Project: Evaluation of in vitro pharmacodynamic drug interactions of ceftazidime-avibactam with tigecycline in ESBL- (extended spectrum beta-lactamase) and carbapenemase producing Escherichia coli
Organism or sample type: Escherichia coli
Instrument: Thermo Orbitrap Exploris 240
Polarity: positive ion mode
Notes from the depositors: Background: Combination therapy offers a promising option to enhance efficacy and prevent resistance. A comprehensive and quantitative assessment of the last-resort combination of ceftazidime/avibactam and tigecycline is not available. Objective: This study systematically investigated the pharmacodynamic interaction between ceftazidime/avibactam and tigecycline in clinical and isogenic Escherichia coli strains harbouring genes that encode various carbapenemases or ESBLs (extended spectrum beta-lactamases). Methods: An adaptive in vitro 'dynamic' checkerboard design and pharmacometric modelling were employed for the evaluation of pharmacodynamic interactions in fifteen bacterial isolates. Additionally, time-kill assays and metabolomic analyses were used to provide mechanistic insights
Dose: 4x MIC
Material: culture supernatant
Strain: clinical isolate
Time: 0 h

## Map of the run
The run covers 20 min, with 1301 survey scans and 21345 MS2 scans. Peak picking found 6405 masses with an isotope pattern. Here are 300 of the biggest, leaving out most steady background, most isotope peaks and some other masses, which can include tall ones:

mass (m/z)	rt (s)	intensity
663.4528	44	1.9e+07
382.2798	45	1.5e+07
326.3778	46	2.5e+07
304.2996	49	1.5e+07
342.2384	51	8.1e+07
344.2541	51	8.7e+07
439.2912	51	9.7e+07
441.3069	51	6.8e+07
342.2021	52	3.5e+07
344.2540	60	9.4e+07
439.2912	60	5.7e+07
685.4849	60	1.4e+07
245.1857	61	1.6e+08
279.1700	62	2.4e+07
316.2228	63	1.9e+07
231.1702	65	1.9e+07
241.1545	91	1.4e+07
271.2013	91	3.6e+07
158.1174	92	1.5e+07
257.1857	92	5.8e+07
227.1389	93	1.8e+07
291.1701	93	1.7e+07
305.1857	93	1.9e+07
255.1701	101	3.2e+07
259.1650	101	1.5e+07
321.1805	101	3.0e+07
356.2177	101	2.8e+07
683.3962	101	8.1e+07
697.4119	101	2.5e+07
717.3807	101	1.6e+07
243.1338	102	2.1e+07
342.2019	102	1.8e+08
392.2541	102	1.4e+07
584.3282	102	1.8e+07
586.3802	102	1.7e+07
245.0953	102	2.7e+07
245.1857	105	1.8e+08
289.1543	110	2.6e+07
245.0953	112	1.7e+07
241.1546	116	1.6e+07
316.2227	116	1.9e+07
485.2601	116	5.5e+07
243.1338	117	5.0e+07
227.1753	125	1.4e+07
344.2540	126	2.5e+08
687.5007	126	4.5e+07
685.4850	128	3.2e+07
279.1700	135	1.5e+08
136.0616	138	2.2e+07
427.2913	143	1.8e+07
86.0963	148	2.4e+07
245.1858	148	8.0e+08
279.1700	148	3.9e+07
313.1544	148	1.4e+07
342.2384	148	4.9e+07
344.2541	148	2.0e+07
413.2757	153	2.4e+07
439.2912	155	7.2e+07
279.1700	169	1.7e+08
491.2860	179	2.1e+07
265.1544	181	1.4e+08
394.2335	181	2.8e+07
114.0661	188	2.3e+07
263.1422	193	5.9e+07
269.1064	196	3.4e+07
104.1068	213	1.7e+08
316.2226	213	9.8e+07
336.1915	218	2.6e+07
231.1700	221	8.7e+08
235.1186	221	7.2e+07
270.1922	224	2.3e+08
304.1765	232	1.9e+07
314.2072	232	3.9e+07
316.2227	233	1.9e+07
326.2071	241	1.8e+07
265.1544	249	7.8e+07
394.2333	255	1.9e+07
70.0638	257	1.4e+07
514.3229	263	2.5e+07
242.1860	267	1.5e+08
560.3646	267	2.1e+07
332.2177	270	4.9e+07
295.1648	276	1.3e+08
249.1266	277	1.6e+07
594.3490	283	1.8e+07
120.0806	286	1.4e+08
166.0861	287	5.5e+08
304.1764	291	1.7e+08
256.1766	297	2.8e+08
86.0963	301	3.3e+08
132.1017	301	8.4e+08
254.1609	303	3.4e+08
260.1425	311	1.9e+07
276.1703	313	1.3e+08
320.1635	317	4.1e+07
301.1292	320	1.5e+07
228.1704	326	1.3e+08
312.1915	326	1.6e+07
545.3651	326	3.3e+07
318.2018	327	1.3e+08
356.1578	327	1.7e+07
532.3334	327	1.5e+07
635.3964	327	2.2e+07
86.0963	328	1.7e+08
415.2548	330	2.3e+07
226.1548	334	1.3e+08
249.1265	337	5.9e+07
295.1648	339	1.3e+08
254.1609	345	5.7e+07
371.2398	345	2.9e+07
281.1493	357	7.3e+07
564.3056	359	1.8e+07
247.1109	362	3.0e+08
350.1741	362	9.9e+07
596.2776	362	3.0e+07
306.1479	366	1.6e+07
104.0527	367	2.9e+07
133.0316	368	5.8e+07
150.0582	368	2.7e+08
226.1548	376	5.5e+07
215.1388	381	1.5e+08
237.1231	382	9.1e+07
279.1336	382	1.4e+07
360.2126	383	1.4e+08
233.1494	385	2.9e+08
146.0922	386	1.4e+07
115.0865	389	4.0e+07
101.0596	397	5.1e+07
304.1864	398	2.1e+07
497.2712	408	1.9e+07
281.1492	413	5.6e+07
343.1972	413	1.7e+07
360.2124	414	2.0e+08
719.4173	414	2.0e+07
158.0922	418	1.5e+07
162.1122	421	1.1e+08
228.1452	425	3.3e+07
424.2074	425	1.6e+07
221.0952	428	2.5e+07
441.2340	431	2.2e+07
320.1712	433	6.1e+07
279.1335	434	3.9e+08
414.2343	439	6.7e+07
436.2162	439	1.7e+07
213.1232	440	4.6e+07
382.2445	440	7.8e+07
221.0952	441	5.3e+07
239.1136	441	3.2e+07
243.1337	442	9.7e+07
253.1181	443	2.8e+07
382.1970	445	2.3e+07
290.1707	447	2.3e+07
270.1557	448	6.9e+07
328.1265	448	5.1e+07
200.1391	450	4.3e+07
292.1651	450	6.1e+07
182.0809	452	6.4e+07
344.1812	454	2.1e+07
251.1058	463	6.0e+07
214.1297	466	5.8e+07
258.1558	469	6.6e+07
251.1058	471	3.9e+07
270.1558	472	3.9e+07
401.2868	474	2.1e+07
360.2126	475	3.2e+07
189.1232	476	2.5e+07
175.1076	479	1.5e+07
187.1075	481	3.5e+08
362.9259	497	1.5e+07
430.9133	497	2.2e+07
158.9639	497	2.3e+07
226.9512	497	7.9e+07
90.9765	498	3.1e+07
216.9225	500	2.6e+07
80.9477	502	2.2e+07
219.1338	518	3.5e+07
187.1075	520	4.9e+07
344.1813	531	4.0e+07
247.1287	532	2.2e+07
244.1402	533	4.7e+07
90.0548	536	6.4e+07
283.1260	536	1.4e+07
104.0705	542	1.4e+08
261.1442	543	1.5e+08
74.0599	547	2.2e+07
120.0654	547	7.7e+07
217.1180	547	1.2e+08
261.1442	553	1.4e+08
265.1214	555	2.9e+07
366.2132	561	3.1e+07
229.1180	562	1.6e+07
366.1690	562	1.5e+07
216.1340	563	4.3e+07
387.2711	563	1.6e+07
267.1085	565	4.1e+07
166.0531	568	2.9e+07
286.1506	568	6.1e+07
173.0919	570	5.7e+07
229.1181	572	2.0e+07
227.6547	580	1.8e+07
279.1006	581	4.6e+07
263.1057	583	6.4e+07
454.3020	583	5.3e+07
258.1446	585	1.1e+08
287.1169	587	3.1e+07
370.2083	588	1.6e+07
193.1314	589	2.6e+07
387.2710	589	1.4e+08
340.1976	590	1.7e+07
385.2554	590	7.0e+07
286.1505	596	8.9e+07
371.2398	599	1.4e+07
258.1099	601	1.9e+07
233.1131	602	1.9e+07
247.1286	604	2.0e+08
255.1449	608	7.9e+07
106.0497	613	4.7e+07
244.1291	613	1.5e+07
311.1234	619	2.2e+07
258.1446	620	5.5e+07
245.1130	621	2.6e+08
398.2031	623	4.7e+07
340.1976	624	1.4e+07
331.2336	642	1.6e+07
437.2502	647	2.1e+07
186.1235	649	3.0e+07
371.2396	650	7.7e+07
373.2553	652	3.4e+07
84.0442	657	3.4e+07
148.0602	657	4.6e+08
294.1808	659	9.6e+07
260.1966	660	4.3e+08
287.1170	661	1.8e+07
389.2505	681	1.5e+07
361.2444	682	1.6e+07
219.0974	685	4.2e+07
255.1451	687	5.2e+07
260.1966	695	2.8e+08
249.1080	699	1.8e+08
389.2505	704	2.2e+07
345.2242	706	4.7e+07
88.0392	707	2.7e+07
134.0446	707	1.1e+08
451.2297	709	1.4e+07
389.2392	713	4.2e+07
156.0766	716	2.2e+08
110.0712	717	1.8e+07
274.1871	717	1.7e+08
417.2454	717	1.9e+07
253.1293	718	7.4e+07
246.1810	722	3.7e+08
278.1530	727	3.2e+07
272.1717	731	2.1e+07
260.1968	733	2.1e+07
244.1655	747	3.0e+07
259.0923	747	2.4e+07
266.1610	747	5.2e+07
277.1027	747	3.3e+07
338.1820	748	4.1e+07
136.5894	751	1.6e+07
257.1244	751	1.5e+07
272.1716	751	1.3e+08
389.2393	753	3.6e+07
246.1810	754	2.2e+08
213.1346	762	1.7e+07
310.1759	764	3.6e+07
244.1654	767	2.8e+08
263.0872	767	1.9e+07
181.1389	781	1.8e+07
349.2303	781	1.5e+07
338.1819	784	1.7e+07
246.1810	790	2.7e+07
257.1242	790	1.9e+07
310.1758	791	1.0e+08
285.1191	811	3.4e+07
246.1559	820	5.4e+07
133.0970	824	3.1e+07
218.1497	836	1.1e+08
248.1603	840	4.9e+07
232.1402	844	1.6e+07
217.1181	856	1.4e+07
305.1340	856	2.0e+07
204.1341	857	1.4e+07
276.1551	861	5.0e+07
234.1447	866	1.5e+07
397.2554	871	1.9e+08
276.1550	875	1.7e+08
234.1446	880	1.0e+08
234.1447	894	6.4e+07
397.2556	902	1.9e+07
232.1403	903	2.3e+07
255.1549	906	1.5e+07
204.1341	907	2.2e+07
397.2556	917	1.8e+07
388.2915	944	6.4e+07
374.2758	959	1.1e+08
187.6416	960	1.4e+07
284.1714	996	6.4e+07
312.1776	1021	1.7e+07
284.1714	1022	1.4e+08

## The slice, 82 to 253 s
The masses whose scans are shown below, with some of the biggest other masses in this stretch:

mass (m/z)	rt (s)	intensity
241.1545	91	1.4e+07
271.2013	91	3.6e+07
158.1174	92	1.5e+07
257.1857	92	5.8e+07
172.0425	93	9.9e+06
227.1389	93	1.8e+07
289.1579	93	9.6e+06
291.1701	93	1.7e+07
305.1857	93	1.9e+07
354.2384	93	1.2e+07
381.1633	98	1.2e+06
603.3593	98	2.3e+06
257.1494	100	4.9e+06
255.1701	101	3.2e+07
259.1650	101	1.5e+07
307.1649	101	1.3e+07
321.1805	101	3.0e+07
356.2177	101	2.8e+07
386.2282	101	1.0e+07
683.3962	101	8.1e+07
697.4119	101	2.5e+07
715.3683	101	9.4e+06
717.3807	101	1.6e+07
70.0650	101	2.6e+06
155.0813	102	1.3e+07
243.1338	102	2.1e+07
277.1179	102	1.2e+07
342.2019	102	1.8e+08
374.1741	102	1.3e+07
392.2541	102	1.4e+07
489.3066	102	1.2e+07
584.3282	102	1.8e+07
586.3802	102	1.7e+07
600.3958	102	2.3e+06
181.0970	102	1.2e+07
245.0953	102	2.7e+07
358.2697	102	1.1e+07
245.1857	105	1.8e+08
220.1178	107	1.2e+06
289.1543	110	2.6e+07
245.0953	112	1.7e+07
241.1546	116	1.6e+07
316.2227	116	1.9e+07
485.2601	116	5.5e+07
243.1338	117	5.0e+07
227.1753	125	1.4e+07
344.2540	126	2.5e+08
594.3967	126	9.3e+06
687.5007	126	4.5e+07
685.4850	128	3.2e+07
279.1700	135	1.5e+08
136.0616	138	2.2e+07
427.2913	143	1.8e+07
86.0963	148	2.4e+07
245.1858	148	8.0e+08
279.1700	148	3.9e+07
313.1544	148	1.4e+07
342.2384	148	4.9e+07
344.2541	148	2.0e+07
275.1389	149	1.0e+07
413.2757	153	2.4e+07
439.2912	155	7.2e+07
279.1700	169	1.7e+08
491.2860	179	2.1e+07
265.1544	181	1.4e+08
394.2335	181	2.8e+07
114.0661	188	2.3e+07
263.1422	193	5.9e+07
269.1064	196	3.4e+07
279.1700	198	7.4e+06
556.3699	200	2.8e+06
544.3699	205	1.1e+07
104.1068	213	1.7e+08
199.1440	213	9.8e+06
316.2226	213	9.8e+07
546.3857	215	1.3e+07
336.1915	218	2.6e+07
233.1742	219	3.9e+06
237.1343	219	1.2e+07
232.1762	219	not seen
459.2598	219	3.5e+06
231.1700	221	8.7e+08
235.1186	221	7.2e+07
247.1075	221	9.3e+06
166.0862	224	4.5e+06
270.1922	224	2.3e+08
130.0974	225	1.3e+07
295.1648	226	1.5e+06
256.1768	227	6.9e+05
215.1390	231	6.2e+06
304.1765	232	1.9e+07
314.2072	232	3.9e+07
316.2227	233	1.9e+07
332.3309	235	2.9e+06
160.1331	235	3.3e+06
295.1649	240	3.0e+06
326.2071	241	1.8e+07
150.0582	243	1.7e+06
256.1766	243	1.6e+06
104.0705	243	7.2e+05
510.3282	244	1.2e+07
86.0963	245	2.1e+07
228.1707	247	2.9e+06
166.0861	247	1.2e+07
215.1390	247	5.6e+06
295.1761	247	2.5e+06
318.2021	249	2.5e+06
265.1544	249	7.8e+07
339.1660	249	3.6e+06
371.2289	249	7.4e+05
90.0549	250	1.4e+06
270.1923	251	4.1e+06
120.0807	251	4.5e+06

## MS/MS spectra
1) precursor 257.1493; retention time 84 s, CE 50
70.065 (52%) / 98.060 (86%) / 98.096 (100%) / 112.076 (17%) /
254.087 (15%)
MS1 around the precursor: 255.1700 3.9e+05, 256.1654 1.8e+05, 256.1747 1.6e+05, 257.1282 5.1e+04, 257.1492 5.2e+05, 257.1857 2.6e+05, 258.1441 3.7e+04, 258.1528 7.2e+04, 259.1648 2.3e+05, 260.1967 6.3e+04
Ion C12H21N2O4+, likely [M+H]+ of C12H20N2O4; structure open. A better scan would help confirm this.
Assigned peaks: m/z 112.076 C6H10NO+ | m/z 98.096 C6H12N+ | m/z 98.060 C5H8NO+ | m/z 70.065 C4H8N+
Ranked candidates for C12H20N2O4 [M+H]+: 9% CCC(C)C(NC(=O)CN1CCCC1=O)C(=O)O | 5% CC(C)CC(NC(=O)C1CCCN1C=O)C(=O)O (in silico) | 5% CCC(C)C(NC(=O)C1CCCN1C=O)C(=O)O (in silico) | 3% CC(C)CC(NC(=O)CN1CCCC1=O)C(=O)O | 78% something else

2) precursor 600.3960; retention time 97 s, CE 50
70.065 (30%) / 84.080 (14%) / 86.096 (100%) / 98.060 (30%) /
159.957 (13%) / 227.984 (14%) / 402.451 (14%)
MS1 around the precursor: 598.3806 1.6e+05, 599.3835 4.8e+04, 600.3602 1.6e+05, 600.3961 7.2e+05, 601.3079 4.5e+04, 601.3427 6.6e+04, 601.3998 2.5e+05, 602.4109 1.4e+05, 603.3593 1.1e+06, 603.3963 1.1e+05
Low-mass fragments fit 98.060 C5H8NO+, 86.096 C5H12N+, 84.080 C5H10N+, 70.065 C4H8N+. Commonly read as 86.096 (leucine or isoleucine immonium), 70.065 (proline immonium), though other structures fit. No confident formula. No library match.

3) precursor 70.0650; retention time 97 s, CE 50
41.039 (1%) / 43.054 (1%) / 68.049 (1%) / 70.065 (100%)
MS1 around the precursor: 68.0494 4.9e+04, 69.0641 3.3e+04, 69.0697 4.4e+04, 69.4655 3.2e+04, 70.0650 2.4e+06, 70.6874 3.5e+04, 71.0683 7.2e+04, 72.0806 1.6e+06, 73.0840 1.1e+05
Ion formula C4H8N+; adduct and structure open.
Assigned peaks: m/z 70.065 C4H8N+ (precursor) | m/z 43.054 C3H7+ | m/z 41.039 C3H5+

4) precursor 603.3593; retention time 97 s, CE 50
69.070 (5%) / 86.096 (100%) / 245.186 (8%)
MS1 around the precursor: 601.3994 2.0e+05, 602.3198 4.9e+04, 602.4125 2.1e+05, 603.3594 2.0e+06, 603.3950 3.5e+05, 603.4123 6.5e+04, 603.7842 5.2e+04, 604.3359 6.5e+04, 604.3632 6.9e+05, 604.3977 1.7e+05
Low-mass fragments fit 86.096 C5H12N+. Commonly read as 86.096 (leucine or isoleucine immonium), though other structures fit. Tentative formulas, best first: C28H51N4O10+, score 0.48. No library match.

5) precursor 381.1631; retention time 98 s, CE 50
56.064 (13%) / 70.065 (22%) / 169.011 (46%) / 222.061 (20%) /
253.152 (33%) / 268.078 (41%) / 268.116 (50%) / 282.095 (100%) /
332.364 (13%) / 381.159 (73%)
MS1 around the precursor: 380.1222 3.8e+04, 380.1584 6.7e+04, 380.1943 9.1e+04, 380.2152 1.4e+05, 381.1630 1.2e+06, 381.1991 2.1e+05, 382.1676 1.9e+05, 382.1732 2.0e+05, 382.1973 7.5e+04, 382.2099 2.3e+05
Low-mass fragments fit 70.065 C4H8N+. Commonly read as 70.065 (proline immonium), though other structures fit. Tentative formulas, best first: C16H26N2NaO7+, score 0.19. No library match.

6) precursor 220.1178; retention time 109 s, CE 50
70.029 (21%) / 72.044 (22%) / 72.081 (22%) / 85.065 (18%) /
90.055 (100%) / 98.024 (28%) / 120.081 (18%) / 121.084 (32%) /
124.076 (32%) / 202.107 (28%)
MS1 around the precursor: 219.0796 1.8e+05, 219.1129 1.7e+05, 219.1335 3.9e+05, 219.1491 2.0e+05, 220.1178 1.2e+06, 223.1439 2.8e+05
[M+H]+ of C9H17NO5, probably pantothenic acid, CC(C)(CO)C(O)C(=O)NCCC(=O)O.
Assigned peaks: m/z 202.107 C9H16NO4+ | m/z 124.076 C7H10NO+ | m/z 120.081 C8H10N+ | m/z 98.024 C4H4NO2+ | m/z 90.055 C3H8NO2+ | m/z 85.065 C5H9O+ | m/z 72.081 C4H10N+ | m/z 72.044 C3H6NO+ | m/z 70.029 C3H4NO+
Ranked candidates for C9H17NO5 [M+H]+: 82% pantothenic acid, CC(C)(CO)C(O)C(=O)NCCC(=O)O | 18% something else

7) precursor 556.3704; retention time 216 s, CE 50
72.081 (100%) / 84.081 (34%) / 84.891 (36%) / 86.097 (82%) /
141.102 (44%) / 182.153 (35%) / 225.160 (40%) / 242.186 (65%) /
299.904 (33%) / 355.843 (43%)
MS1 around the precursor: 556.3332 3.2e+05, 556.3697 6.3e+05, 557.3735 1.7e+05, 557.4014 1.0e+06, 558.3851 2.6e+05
Ion formula probably C27H50N5O7+. A better scan would help confirm this.
Assigned peaks: m/z 242.186 C12H24N3O2+ | m/z 225.160 C12H21N2O2+ | m/z 182.153 C11H20NO+ | m/z 141.102 C7H13N2O+ | m/z 86.097 C5H12N+ | m/z 84.081 C5H10N+ | m/z 72.081 C4H10N+

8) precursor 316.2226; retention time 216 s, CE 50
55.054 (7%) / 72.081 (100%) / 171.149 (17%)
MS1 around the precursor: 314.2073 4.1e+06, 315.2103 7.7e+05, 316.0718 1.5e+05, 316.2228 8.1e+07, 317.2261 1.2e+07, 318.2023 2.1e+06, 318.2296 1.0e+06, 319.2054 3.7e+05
[M+H]+ of C15H29N3O4; probably CC(C)C(N)C(=O)NC(C(=O)NC(C(=O)O)C(C)C)C(C)C or a near isomer.
Assigned peaks: m/z 171.149 C9H19N2O+ | m/z 72.081 C4H10N+ | m/z 55.054 C4H7+

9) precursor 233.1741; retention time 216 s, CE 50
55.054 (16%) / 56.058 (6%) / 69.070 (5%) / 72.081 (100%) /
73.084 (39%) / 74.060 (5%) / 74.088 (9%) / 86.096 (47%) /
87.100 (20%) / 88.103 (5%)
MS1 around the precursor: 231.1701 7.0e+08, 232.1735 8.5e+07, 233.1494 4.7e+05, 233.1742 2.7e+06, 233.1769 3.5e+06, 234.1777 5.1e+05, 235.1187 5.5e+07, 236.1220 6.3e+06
Low-mass fragments fit 86.096 C5H12N+, 72.081 C4H10N+, 55.054 C4H7+. Commonly read as 86.096 (leucine or isoleucine immonium), though other structures fit. No confident formula. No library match.

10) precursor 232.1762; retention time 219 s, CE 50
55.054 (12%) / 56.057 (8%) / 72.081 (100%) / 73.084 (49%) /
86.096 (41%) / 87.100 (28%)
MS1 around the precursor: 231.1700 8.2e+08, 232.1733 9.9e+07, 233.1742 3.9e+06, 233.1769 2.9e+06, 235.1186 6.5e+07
No confident formula. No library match.

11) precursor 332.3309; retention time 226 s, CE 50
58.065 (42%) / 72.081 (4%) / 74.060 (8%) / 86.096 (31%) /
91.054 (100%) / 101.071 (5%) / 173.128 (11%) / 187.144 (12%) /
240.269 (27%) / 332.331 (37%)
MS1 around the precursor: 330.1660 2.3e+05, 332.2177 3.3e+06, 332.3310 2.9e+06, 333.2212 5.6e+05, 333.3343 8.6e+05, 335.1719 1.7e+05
[M]+ of C23H42N: Benzyl-dimethyl-tetradecylammonium, CCCCCCCCCCCCCC[N+](C)(C)Cc1ccccc1, or an isomer much like it.
Assigned peaks: m/z 332.331 C23H42N+ (precursor) | m/z 240.269 C16H34N+ | m/z 91.054 C7H7+ | m/z 86.096 C5H12N+ | m/z 72.081 C4H10N+ | m/z 58.065 C3H8N+

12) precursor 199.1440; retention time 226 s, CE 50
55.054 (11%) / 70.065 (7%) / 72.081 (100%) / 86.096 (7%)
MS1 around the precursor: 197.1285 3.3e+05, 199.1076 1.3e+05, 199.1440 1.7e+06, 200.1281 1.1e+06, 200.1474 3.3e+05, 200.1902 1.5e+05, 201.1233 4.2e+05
Ion formula C10H19N2O2+; adduct and structure open.
Assigned peaks: m/z 86.096 C5H12N+ | m/z 72.081 C4H10N+ | m/z 70.065 C4H8N+ | m/z 55.054 C4H7+

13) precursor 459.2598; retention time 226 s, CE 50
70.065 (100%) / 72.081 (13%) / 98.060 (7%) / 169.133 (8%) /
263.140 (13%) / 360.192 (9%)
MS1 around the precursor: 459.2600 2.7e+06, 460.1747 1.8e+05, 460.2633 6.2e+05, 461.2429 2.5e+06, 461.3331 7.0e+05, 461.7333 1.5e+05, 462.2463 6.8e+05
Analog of Val-pro-pro (CC(C)C(N)C(=O)N1CCCC1C(=O)N1CCCC1C(=O)O); mass difference +147.0684, +C9H9NO. Formula C24H34N4O5, [M+H]+.
Assigned peaks: m/z 360.192 C19H26N3O4+ | m/z 263.140 C14H19N2O3+ | m/z 169.133 C9H17N2O+ | m/z 98.060 C5H8NO+ | m/z 72.081 C4H10N+ | m/z 70.065 C4H8N+

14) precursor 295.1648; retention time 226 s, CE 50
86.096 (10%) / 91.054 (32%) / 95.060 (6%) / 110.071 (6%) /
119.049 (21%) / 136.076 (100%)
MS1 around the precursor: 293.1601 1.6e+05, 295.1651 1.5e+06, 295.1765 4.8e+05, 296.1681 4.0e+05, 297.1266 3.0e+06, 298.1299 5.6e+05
[M+H]+ of C15H22N2O4. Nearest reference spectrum H-Tyr-Ile-OH, CCC(C)C(NC(=O)C(N)Cc1ccc(O)cc1)C(=O)O; the fit is partial, so an isomer is as likely. Ambiguous: H-Tyr-Leu-OH (CC(C)CC(NC(=O)C(N)Cc1ccc(O)cc1)C(=O)O) fits too.
Assigned peaks: m/z 136.076 C8H10NO+ | m/z 119.049 C8H7O+ | m/z 91.054 C7H7+ | m/z 86.096 C5H12N+

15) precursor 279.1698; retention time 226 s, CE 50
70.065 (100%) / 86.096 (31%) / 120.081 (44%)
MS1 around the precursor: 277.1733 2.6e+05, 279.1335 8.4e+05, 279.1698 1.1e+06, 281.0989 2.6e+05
Ion C15H23N2O3+, likely [M+H]+ of C15H22N2O3; structure open.
Assigned peaks: m/z 120.081 C8H10N+ | m/z 86.096 C5H12N+ | m/z 70.065 C4H8N+
Ranked candidates for C15H22N2O3 [M+H]+: 6% H-Leu-Phe-OH, CC(C)CC(N)C(=O)NC(Cc1ccccc1)C(=O)O | 5% H-Ile-Phe, CCC(C)C(N)C(=O)NC(Cc1ccccc1)C(=O)O | 5% Phenylalanylisoleucine, CCC(C)C(NC(=O)C(N)Cc1ccccc1)C(=O)O | 4% H-Phe-Leu-OH, CC(C)CC(NC(=O)C(N)Cc1ccccc1)C(=O)O | 80% something else

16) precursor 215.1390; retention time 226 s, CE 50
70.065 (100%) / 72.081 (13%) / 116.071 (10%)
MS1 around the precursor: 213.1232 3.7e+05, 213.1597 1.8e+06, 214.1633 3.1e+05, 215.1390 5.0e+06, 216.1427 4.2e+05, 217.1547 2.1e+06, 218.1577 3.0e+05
Neutral formula C10H18N2O3 ([M+H]+); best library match H-Pro-Val-OH, SMILES CC(C)C(NC(=O)C1CCCN1)C(=O)O.
Assigned peaks: m/z 116.071 C5H10NO2+ | m/z 72.081 C4H10N+ valine immonium | m/z 70.065 C4H8N+ pyrrolinium (proline/pyrrolidine immonium)

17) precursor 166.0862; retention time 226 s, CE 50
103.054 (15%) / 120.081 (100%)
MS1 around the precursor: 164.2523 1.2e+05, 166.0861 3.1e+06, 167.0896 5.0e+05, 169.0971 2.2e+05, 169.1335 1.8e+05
C9H11NO2, seen as [M+H]+. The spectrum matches Phenylalanine, NC(Cc1ccccc1)C(=O)O (MSI level 2).
Assigned peaks: m/z 120.081 C8H10N+ | m/z 103.054 C8H7+

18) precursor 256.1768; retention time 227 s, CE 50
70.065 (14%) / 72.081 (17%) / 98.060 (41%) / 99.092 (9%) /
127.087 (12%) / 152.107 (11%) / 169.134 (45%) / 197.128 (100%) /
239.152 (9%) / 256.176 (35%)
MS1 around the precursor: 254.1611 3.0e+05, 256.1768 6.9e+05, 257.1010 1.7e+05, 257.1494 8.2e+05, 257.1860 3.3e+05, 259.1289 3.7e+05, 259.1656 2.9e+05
Ion C11H22N5O2+, likely [M+H]+ of C11H21N5O2; structure open.
Assigned peaks: m/z 256.176 C11H22N5O2+ (precursor) | m/z 197.128 C10H17N2O2+ | m/z 169.134 C9H17N2O+ | m/z 152.107 C9H14NO+ | m/z 127.087 C6H11N2O+ | m/z 99.092 C5H11N2+ | m/z 98.060 C5H8NO+ | m/z 72.081 C4H10N+ | m/z 70.065 C4H8N+
Ranked candidates for C11H21N5O2 [M+H]+: 20% CC(C)C1NC(=O)C(CCCNC(=N)N)NC1=O (in silico) | 80% something else

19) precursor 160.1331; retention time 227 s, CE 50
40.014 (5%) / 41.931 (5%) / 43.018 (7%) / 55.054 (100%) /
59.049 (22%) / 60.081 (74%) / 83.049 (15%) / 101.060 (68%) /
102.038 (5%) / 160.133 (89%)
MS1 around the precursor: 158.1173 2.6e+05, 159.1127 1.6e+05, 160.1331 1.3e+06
Ion formula C8H18NO2+; adduct and structure open.
Assigned peaks: m/z 160.133 C8H18NO2+ (precursor) | m/z 101.060 C5H9O2+ | m/z 83.049 C5H7O+ | m/z 60.081 C3H10N+ | m/z 59.049 C3H7O+ | m/z 55.054 C4H7+ | m/z 43.018 C2H3O+

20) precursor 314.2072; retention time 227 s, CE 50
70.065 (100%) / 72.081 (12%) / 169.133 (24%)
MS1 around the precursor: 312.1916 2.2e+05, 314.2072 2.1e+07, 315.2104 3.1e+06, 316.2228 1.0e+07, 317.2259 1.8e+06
Ion formula C15H28N3O4+; adduct and structure open.
Assigned peaks: m/z 169.133 C9H17N2O+ | m/z 72.081 C4H10N+ | m/z 70.065 C4H8N+

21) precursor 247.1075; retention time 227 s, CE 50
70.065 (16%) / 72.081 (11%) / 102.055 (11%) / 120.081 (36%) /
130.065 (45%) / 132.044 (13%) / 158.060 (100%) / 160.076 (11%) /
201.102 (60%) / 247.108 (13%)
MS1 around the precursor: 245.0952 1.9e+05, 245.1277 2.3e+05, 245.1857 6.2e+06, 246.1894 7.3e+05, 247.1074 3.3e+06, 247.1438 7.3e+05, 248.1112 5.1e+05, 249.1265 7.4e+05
Ion C13H15N2O3+, likely [M+H]+ of C13H14N2O3; structure open.
Assigned peaks: m/z 247.108 C13H15N2O3+ (precursor) | m/z 201.102 C12H13N2O+ | m/z 160.076 C10H10NO+ | m/z 158.060 C10H8NO+ | m/z 132.044 C8H6NO+ | m/z 130.065 C9H8N+ | m/z 120.081 C8H10N+ | m/z 102.055 C4H8NO2+ | m/z 72.081 C4H10N+ | m/z 70.065 C4H8N+
Ranked candidates for C13H14N2O3 [M+H]+: 10% CC1NC(C(=O)O)CC12C(=O)Nc1ccccc12 (in silico) | 3% CC1NC(C)C2(OC1=O)C(=O)Nc1ccccc12 (in silico) | 87% something else

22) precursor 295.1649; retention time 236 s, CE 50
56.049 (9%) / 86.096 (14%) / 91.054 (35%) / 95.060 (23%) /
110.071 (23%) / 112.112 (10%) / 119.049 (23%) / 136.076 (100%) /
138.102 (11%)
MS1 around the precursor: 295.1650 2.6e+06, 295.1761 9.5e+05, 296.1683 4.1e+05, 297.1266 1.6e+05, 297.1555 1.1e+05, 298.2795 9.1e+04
Formula C15H22N2O4, ion [M+H]+. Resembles H-Tyr-Ile-OH (CCC(C)C(NC(=O)C(N)Cc1ccc(O)cc1)C(=O)O) but not peak for peak; possibly an isomer. Could also be H-Tyr-Leu-OH (CC(C)CC(NC(=O)C(N)Cc1ccc(O)cc1)C(=O)O).
Assigned peaks: m/z 136.076 C8H10NO+ | m/z 119.049 C8H7O+ | m/z 95.060 C5H7N2+ | m/z 91.054 C7H7+ | m/z 86.096 C5H12N+

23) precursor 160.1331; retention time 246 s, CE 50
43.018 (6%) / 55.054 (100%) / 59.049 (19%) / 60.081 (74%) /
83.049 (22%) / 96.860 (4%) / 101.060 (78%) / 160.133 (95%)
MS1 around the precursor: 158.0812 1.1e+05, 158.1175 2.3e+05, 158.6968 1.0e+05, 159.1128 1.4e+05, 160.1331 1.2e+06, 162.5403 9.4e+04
Ion formula C8H18NO2+; adduct and structure open.
Assigned peaks: m/z 160.133 C8H18NO2+ (precursor) | m/z 101.060 C5H9O2+ | m/z 83.049 C5H7O+ | m/z 60.081 C3H10N+ | m/z 59.049 C3H7O+ | m/z 55.054 C4H7+ | m/z 43.018 C2H3O+

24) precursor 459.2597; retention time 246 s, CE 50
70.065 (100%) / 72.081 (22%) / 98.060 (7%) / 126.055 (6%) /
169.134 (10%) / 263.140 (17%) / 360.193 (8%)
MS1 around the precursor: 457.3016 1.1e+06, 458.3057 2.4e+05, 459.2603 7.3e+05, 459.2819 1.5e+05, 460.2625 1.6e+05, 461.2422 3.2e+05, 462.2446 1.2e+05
Ion C24H35N4O5+, likely [M+H]+ of C24H34N4O5; structure open.
Assigned peaks: m/z 169.134 C9H17N2O+ | m/z 126.055 C6H8NO2+ | m/z 98.060 C5H8NO+ | m/z 72.081 C4H10N+ | m/z 70.065 C4H8N+
Ranked candidates for C24H34N4O5 [M+H]+: 22% CC(C)C(N)C(=O)N1CCCC1C(=O)N1CCCC1C(=O)NC(Cc1ccccc1)C(=O)O (in silico) | 78% something else

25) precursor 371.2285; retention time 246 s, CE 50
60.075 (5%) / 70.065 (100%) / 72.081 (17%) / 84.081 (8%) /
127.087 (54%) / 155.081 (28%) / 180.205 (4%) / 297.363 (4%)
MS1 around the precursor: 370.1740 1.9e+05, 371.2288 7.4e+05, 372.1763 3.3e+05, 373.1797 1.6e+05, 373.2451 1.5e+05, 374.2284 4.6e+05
Ion C17H31N4O5+, likely [M+H]+ of C17H30N4O5; structure open.
Assigned peaks: m/z 155.081 C7H11N2O2+ | m/z 127.087 C6H11N2O+ | m/z 84.081 C5H10N+ | m/z 72.081 C4H10N+ | m/z 70.065 C4H8N+
Ranked candidates for C17H30N4O5 [M+H]+: 22% CC(C)C(NC(=O)C(NC(=O)C1CCCN1C(=O)CN)C(C)C)C(=O)O (in silico) | 78% something else

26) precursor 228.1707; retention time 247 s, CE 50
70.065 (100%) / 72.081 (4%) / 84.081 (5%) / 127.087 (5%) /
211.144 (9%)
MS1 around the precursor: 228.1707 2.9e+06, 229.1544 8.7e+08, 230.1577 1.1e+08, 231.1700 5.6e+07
Ion formula C11H22N3O2+; adduct and structure open.
Assigned peaks: m/z 211.144 C11H19N2O2+ | m/z 127.087 C6H11N2O+ | m/z 84.081 C5H10N+ | m/z 72.081 C4H10N+ | m/z 70.065 C4H8N+
Ranked candidates for C11H21N3O2 [M+H]+: 7% CC(C)CC1NC(=O)C(CCCN)NC1=O (in silico) | 4% 3-(4-aminobutyl)-6-propan-2-ylpiperazine-2,5-dione, CC(C)C1NC(=O)C(CCCCN)NC1=O (in silico) | 89% something else

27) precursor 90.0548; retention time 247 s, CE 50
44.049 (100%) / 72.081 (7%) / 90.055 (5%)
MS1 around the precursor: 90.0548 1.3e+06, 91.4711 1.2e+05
Ion formula C3H8NO2+; adduct and structure open. May be an in-source fragment.
Assigned peaks: m/z 90.055 C3H8NO2+ (precursor) | m/z 44.049 C2H6N+

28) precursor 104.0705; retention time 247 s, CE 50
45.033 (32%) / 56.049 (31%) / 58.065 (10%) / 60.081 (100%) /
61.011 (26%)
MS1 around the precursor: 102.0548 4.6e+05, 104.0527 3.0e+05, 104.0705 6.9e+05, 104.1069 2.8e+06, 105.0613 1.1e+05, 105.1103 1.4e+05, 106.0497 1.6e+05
Ion C4H10NO2+, likely [M+H]+ of C4H9NO2; structure open.
Assigned peaks: m/z 60.081 C3H10N+ | m/z 58.065 C3H8N+ | m/z 56.049 C3H6N+ | m/z 45.033 C2H5O+

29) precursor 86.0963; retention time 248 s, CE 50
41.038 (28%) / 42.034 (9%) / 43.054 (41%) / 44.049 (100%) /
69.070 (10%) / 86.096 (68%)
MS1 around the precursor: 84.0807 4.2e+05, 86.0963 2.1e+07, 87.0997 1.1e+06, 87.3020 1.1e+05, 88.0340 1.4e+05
Ion formula C5H12N+; adduct and structure open. May be an in-source fragment.
Assigned peaks: m/z 86.096 C5H12N+ (precursor) | m/z 69.070 C5H9+ | m/z 44.049 C2H6N+ | m/z 43.054 C3H7+ | m/z 42.034 C2H4N+ | m/z 41.038 C3H5+

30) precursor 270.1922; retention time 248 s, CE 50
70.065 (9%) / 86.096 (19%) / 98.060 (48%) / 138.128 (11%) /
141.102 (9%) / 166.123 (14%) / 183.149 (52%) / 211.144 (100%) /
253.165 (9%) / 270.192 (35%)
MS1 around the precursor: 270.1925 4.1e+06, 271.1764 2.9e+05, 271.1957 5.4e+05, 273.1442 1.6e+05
Ion C12H24N5O2+, likely [M+H]+ of C12H23N5O2; structure open. Class: Carboxylic acids and derivatives.
Assigned peaks: m/z 270.192 C12H24N5O2+ (precursor) | m/z 253.165 C12H21N4O2+ | m/z 211.144 C11H19N2O2+ | m/z 183.149 C10H19N2O+ | m/z 166.123 C10H16NO+ | m/z 141.102 C7H13N2O+ | m/z 138.128 C9H16N+ | m/z 98.060 C5H8NO+ | m/z 86.096 C5H12N+ | m/z 70.065 C4H8N+
Ranked candidates for C12H23N5O2 [M+H]+: 44% cyclo(L-Leu-Arg), CC(C)CC1NC(=O)C(CCCNC(=N)N)NC1=O | 7% CCC(C)C1NC(=O)C(CCCNC(=N)N)NC1=O (in silico) | 49% something else

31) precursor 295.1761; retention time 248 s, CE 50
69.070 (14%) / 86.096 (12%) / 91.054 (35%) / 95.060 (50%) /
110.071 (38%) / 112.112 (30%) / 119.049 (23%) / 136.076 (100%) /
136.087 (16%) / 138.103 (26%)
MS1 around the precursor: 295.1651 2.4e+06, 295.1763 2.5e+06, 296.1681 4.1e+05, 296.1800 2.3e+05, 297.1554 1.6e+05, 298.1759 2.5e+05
Ion formula probably C14H23N4O3+.
Assigned peaks: m/z 138.103 C7H12N3+ | m/z 136.087 C7H10N3+ | m/z 136.076 C8H10NO+ | m/z 119.049 C8H7O+ | m/z 112.112 C7H14N+ | m/z 110.071 C5H8N3+ | m/z 95.060 C5H7N2+ | m/z 91.054 C7H7+ | m/z 86.096 C5H12N+ | m/z 69.070 C5H9+

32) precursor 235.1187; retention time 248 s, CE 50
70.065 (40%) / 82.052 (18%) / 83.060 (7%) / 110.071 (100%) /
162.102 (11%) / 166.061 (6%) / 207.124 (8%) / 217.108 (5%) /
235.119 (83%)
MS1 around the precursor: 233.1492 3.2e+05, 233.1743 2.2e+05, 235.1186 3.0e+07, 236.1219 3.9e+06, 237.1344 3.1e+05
Level 2: Cyclo(his-pro) | C11H14N4O2 | [M+H]+ | O=C1NC(Cc2cnc[nH]2)C(=O)N2CCCC12.
Assigned peaks: m/z 235.119 C11H15N4O2+ (precursor) | m/z 217.108 C11H13N4O+ | m/z 207.124 C10H15N4O+ | m/z 166.061 C7H8N3O2+ | m/z 162.102 C9H12N3+ | m/z 110.071 C5H8N3+ | m/z 83.060 C4H7N2+ | m/z 70.065 C4H8N+

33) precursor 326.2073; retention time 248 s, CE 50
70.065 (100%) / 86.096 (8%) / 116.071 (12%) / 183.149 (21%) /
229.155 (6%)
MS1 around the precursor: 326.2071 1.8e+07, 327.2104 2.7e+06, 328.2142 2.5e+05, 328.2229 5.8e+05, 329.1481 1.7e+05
Ion C16H28N3O4+, likely [M+H]+ of C16H27N3O4; structure open.
Assigned peaks: m/z 229.155 C11H21N2O3+ | m/z 183.149 C10H19N2O+ | m/z 116.071 C5H10NO2+ | m/z 86.096 C5H12N+ | m/z 70.065 C4H8N+
Ranked candidates for C16H27N3O4 [M+H]+: 16% Pro-Ile-Pro, CCC(C)C(NC(=O)C1CCCN1)C(=O)N1CCCC1C(=O)O | 8% Ile-Pro-Pro, CCC(C)C(N)C(=O)N1CCCC1C(=O)N1CCCC1C(=O)O | 7% Pro-Leu-Pro, CC(C)CC(NC(=O)C1CCCN1)C(=O)N1CCCC1C(=O)O | 69% something else

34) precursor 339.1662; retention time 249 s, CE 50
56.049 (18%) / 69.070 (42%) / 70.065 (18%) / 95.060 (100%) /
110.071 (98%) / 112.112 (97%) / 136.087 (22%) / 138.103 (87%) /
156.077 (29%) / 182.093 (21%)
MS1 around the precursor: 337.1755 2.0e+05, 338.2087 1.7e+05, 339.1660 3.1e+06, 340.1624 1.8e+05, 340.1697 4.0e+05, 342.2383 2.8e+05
Ion formula probably C15H23N4O5+.
Assigned peaks: m/z 182.093 C8H12N3O2+ | m/z 156.077 C6H10N3O2+ | m/z 138.103 C7H12N3+ | m/z 136.087 C7H10N3+ | m/z 112.112 C7H14N+ | m/z 110.071 C5H8N3+ | m/z 95.060 C5H7N2+ | m/z 70.065 C4H8N+ | m/z 69.070 C5H9+ | m/z 56.049 C3H6N+

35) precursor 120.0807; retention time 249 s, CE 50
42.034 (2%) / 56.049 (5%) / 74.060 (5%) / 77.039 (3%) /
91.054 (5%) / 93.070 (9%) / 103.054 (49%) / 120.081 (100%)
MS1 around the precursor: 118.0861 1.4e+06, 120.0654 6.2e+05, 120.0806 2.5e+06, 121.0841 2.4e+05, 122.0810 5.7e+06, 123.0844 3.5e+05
Ion formula C8H10N+; adduct and structure open. May be an in-source fragment.
Assigned peaks: m/z 120.081 C8H10N+ (precursor) | m/z 103.054 C8H7+ | m/z 93.070 C7H9+ | m/z 91.054 C7H7+ | m/z 77.039 C6H5+ | m/z 56.049 C3H6N+ | m/z 42.034 C2H4N+

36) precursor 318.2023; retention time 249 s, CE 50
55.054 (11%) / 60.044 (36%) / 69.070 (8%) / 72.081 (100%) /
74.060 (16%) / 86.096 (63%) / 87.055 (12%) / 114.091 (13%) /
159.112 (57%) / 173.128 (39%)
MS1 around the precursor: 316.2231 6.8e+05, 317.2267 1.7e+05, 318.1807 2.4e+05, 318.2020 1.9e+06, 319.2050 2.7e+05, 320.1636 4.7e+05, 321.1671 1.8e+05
Ion C14H28N3O5+, likely [M+H]+ of C14H27N3O5; structure open.
Assigned peaks: m/z 173.128 C8H17N2O2+ | m/z 159.112 C7H15N2O2+ | m/z 114.091 C6H12NO+ | m/z 87.055 C3H7N2O+ | m/z 86.096 C5H12N+ | m/z 74.060 C3H8NO+ | m/z 72.081 C4H10N+ | m/z 69.070 C5H9+ | m/z 60.044 C2H6NO+ | m/z 55.054 C4H7+
Ranked candidates for C14H27N3O5 [M+H]+: 12% Ser-Val-Leu, CC(C)CC(NC(=O)C(NC(=O)C(N)CO)C(C)C)C(=O)O | 6% Ser-Leu-Val, CC(C)CC(NC(=O)C(N)CO)C(=O)NC(C(=O)O)C(C)C | 4% Ser-Val-Ile, CCC(C)C(NC(=O)C(NC(=O)C(N)CO)C(C)C)C(=O)O | 78% something else

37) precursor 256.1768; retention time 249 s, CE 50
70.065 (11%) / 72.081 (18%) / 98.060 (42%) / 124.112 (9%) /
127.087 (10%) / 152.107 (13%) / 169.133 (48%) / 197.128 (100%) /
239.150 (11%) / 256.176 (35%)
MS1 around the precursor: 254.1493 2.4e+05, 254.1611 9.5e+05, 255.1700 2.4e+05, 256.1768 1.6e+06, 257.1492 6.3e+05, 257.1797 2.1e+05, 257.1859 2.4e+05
Ion C11H22N5O2+, likely [M+H]+ of C11H21N5O2; structure open.
Assigned peaks: m/z 256.176 C11H22N5O2+ (precursor) | m/z 239.150 C11H19N4O2+ | m/z 197.128 C10H17N2O2+ | m/z 169.133 C9H17N2O+ | m/z 152.107 C9H14NO+ | m/z 127.087 C6H11N2O+ | m/z 124.112 C8H14N+ | m/z 98.060 C5H8NO+ | m/z 72.081 C4H10N+ | m/z 70.065 C4H8N+
Ranked candidates for C11H21N5O2 [M+H]+: 20% CC(C)C1NC(=O)C(CCCNC(=N)N)NC1=O (in silico) | 80% something else

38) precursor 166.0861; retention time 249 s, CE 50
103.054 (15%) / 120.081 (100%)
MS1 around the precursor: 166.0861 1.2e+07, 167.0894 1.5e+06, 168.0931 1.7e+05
Neutral formula C9H11NO2 ([M+H]+); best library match Phenylalanine, SMILES c1cccc(CC(N)C(=O)O)c1.
Assigned peaks: m/z 120.081 C8H10N+ | m/z 103.054 C8H7+

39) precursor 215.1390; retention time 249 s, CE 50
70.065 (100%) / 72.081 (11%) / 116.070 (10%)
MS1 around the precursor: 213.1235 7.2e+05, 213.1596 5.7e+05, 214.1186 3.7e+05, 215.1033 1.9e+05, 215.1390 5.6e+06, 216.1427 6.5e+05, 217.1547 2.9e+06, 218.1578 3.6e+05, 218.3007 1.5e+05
[M+H]+, C10H18N2O3, C1CCNC1C(=O)NC(C(=O)O)C(C)C, H-Pro-Val-OH [level 2].
Assigned peaks: m/z 116.070 C5H10NO2+ | m/z 72.081 C4H10N+ valine immonium | m/z 70.065 C4H8N+ pyrrolinium (proline/pyrrolidine immonium)

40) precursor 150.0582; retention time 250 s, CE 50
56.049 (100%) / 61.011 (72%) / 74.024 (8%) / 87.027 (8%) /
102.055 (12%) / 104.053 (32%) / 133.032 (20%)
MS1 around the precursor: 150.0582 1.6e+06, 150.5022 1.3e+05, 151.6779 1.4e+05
[M+H]+, C5H11NO2S, CSCCC(N)C(=O)O, Methionine [level 2].
Assigned peaks: m/z 133.032 C5H9O2S+ | m/z 104.053 C4H10NS+ | m/z 102.055 C4H8NO2+ | m/z 87.027 C4H7S+ | m/z 74.024 C2H4NO2+ | m/z 61.011 C2H5S+ | m/z 56.049 C3H6N+

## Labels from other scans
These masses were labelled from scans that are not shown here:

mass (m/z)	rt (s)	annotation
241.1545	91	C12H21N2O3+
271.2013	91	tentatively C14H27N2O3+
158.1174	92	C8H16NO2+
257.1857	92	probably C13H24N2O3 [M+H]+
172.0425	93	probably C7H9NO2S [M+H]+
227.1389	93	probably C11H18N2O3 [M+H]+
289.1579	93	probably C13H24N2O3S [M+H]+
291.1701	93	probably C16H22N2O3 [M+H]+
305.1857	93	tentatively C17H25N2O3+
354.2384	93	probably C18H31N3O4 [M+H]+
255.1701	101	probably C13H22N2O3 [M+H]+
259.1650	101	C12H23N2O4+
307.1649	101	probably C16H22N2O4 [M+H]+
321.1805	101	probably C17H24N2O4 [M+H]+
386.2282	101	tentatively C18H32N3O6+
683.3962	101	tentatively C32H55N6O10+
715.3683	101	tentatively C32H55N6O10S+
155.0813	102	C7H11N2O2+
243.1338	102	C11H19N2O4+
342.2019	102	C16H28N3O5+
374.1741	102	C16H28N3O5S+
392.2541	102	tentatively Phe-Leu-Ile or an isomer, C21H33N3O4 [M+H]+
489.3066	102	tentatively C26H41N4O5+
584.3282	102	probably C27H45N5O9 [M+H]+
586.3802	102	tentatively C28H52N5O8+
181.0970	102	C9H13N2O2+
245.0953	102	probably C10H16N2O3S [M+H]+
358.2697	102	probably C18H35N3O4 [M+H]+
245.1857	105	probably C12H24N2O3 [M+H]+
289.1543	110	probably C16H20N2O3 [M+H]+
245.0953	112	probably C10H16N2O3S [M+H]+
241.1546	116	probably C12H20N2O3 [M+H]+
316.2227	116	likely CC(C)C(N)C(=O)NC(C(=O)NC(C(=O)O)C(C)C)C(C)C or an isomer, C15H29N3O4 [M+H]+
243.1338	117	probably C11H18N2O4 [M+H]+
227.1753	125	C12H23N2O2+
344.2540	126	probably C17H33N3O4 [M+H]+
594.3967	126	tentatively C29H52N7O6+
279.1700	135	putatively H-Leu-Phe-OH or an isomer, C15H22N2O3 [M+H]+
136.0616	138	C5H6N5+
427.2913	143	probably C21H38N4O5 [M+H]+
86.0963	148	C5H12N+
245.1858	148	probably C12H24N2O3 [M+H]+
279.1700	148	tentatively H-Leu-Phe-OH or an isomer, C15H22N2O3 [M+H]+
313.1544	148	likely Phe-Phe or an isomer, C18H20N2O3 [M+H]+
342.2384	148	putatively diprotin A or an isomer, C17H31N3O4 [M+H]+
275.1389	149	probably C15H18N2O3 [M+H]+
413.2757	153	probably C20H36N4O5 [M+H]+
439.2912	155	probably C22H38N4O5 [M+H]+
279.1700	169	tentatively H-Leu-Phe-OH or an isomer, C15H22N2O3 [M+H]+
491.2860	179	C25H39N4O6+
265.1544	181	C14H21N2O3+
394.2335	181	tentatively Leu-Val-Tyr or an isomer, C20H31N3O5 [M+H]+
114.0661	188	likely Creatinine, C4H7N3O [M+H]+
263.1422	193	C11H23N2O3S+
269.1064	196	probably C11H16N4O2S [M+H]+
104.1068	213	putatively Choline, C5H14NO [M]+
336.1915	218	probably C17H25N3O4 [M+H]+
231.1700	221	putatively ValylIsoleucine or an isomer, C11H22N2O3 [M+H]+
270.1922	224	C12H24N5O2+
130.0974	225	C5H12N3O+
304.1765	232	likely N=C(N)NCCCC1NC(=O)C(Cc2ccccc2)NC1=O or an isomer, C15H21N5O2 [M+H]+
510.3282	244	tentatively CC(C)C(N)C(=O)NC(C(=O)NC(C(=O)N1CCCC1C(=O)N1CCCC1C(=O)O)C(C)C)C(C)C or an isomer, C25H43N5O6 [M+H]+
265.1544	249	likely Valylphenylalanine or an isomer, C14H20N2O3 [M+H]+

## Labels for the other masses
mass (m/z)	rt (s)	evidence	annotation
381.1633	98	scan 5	unlabelled
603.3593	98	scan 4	unlabelled
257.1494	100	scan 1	probably C12H20N2O4 [M+H]+
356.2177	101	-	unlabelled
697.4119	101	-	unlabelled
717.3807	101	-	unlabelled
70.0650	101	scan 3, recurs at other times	C4H8N+ (perhaps background, or a peak's tail)
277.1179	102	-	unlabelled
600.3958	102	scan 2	unlabelled
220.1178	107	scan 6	likely pantothenic acid, C9H17NO5 [M+H]+
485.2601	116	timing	probably [2M+H]+ of the molecule that gives 243.1338 (C11H18N2O4)
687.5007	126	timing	probably [2M+H]+ of the molecule that gives 344.2540 (C17H33N3O4)
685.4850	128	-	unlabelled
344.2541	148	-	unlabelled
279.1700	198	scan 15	probably C15H22N2O3 [M+H]+
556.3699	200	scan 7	tentatively C27H50N5O7+
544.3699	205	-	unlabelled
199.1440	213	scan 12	C10H19N2O2+
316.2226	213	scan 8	likely CC(C)C(N)C(=O)NC(C(=O)NC(C(=O)O)C(C)C)C(C)C or an isomer, C15H29N3O4 [M+H]+
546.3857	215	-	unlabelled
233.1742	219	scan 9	unlabelled
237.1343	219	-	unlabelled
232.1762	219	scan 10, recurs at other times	unlabelled (perhaps background, or a peak's tail)
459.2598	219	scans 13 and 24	probably C24H34N4O5 [M+H]+
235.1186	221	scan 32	putatively Cyclo(his-pro), C11H14N4O2 [M+H]+
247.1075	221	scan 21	probably C13H14N2O3 [M+H]+
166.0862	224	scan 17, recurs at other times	putatively Phenylalanine, C9H11NO2 [M+H]+ (perhaps background, or a peak's tail)
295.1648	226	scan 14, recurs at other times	tentatively H-Tyr-Ile-OH or an isomer, C15H22N2O4 [M+H]+ (perhaps background, or a peak's tail)
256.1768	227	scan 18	probably C11H21N5O2 [M+H]+
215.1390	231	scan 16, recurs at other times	putatively H-Pro-Val-OH, C10H18N2O3 [M+H]+ (perhaps background, or a peak's tail)
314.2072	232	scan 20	C15H28N3O4+
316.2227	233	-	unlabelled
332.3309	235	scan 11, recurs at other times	Benzyl-dimethyl-tetradecylammonium or an isomer, C23H42N [M]+, usually a lab contaminant (perhaps background, or a peak's tail)
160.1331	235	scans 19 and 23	C8H18NO2+
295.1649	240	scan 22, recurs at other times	tentatively H-Tyr-Ile-OH or an isomer, C15H22N2O4 [M+H]+ (perhaps background, or a peak's tail)
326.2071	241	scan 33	probably C16H27N3O4 [M+H]+
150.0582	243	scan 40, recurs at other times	putatively Methionine, C5H11NO2S [M+H]+ (perhaps background, or a peak's tail)
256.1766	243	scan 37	probably C11H21N5O2 [M+H]+
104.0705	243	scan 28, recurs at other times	probably C4H9NO2 [M+H]+ (perhaps background, or a peak's tail)
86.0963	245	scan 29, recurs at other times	C5H12N+ (perhaps background, or a peak's tail)
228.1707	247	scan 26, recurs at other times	C11H22N3O2+ (perhaps background, or a peak's tail)
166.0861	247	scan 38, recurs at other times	putatively Phenylalanine, C9H11NO2 [M+H]+ (perhaps background, or a peak's tail)
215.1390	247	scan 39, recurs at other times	putatively H-Pro-Val-OH, C10H18N2O3 [M+H]+ (perhaps background, or a peak's tail)
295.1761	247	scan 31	tentatively C14H23N4O3+
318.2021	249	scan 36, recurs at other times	probably C14H27N3O5 [M+H]+ (perhaps background, or a peak's tail)
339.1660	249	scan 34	tentatively C15H23N4O5+
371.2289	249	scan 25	probably C17H30N4O5 [M+H]+
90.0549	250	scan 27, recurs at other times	C3H8NO2+ (perhaps background, or a peak's tail)
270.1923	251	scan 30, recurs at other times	probably C12H23N5O2 [M+H]+ (perhaps background, or a peak's tail)
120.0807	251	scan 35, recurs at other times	C8H10N+ (perhaps background, or a peak's tail)

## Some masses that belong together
- At 117 s, 2 masses probably come from one molecule, C11H18N2O4: 243.1338 [M+H]+ and 485.2601 [2M+H]+.
- At 126 s, 2 masses probably come from one molecule, C17H33N3O4: 344.2540 [M+H]+ and 687.5007 [2M+H]+.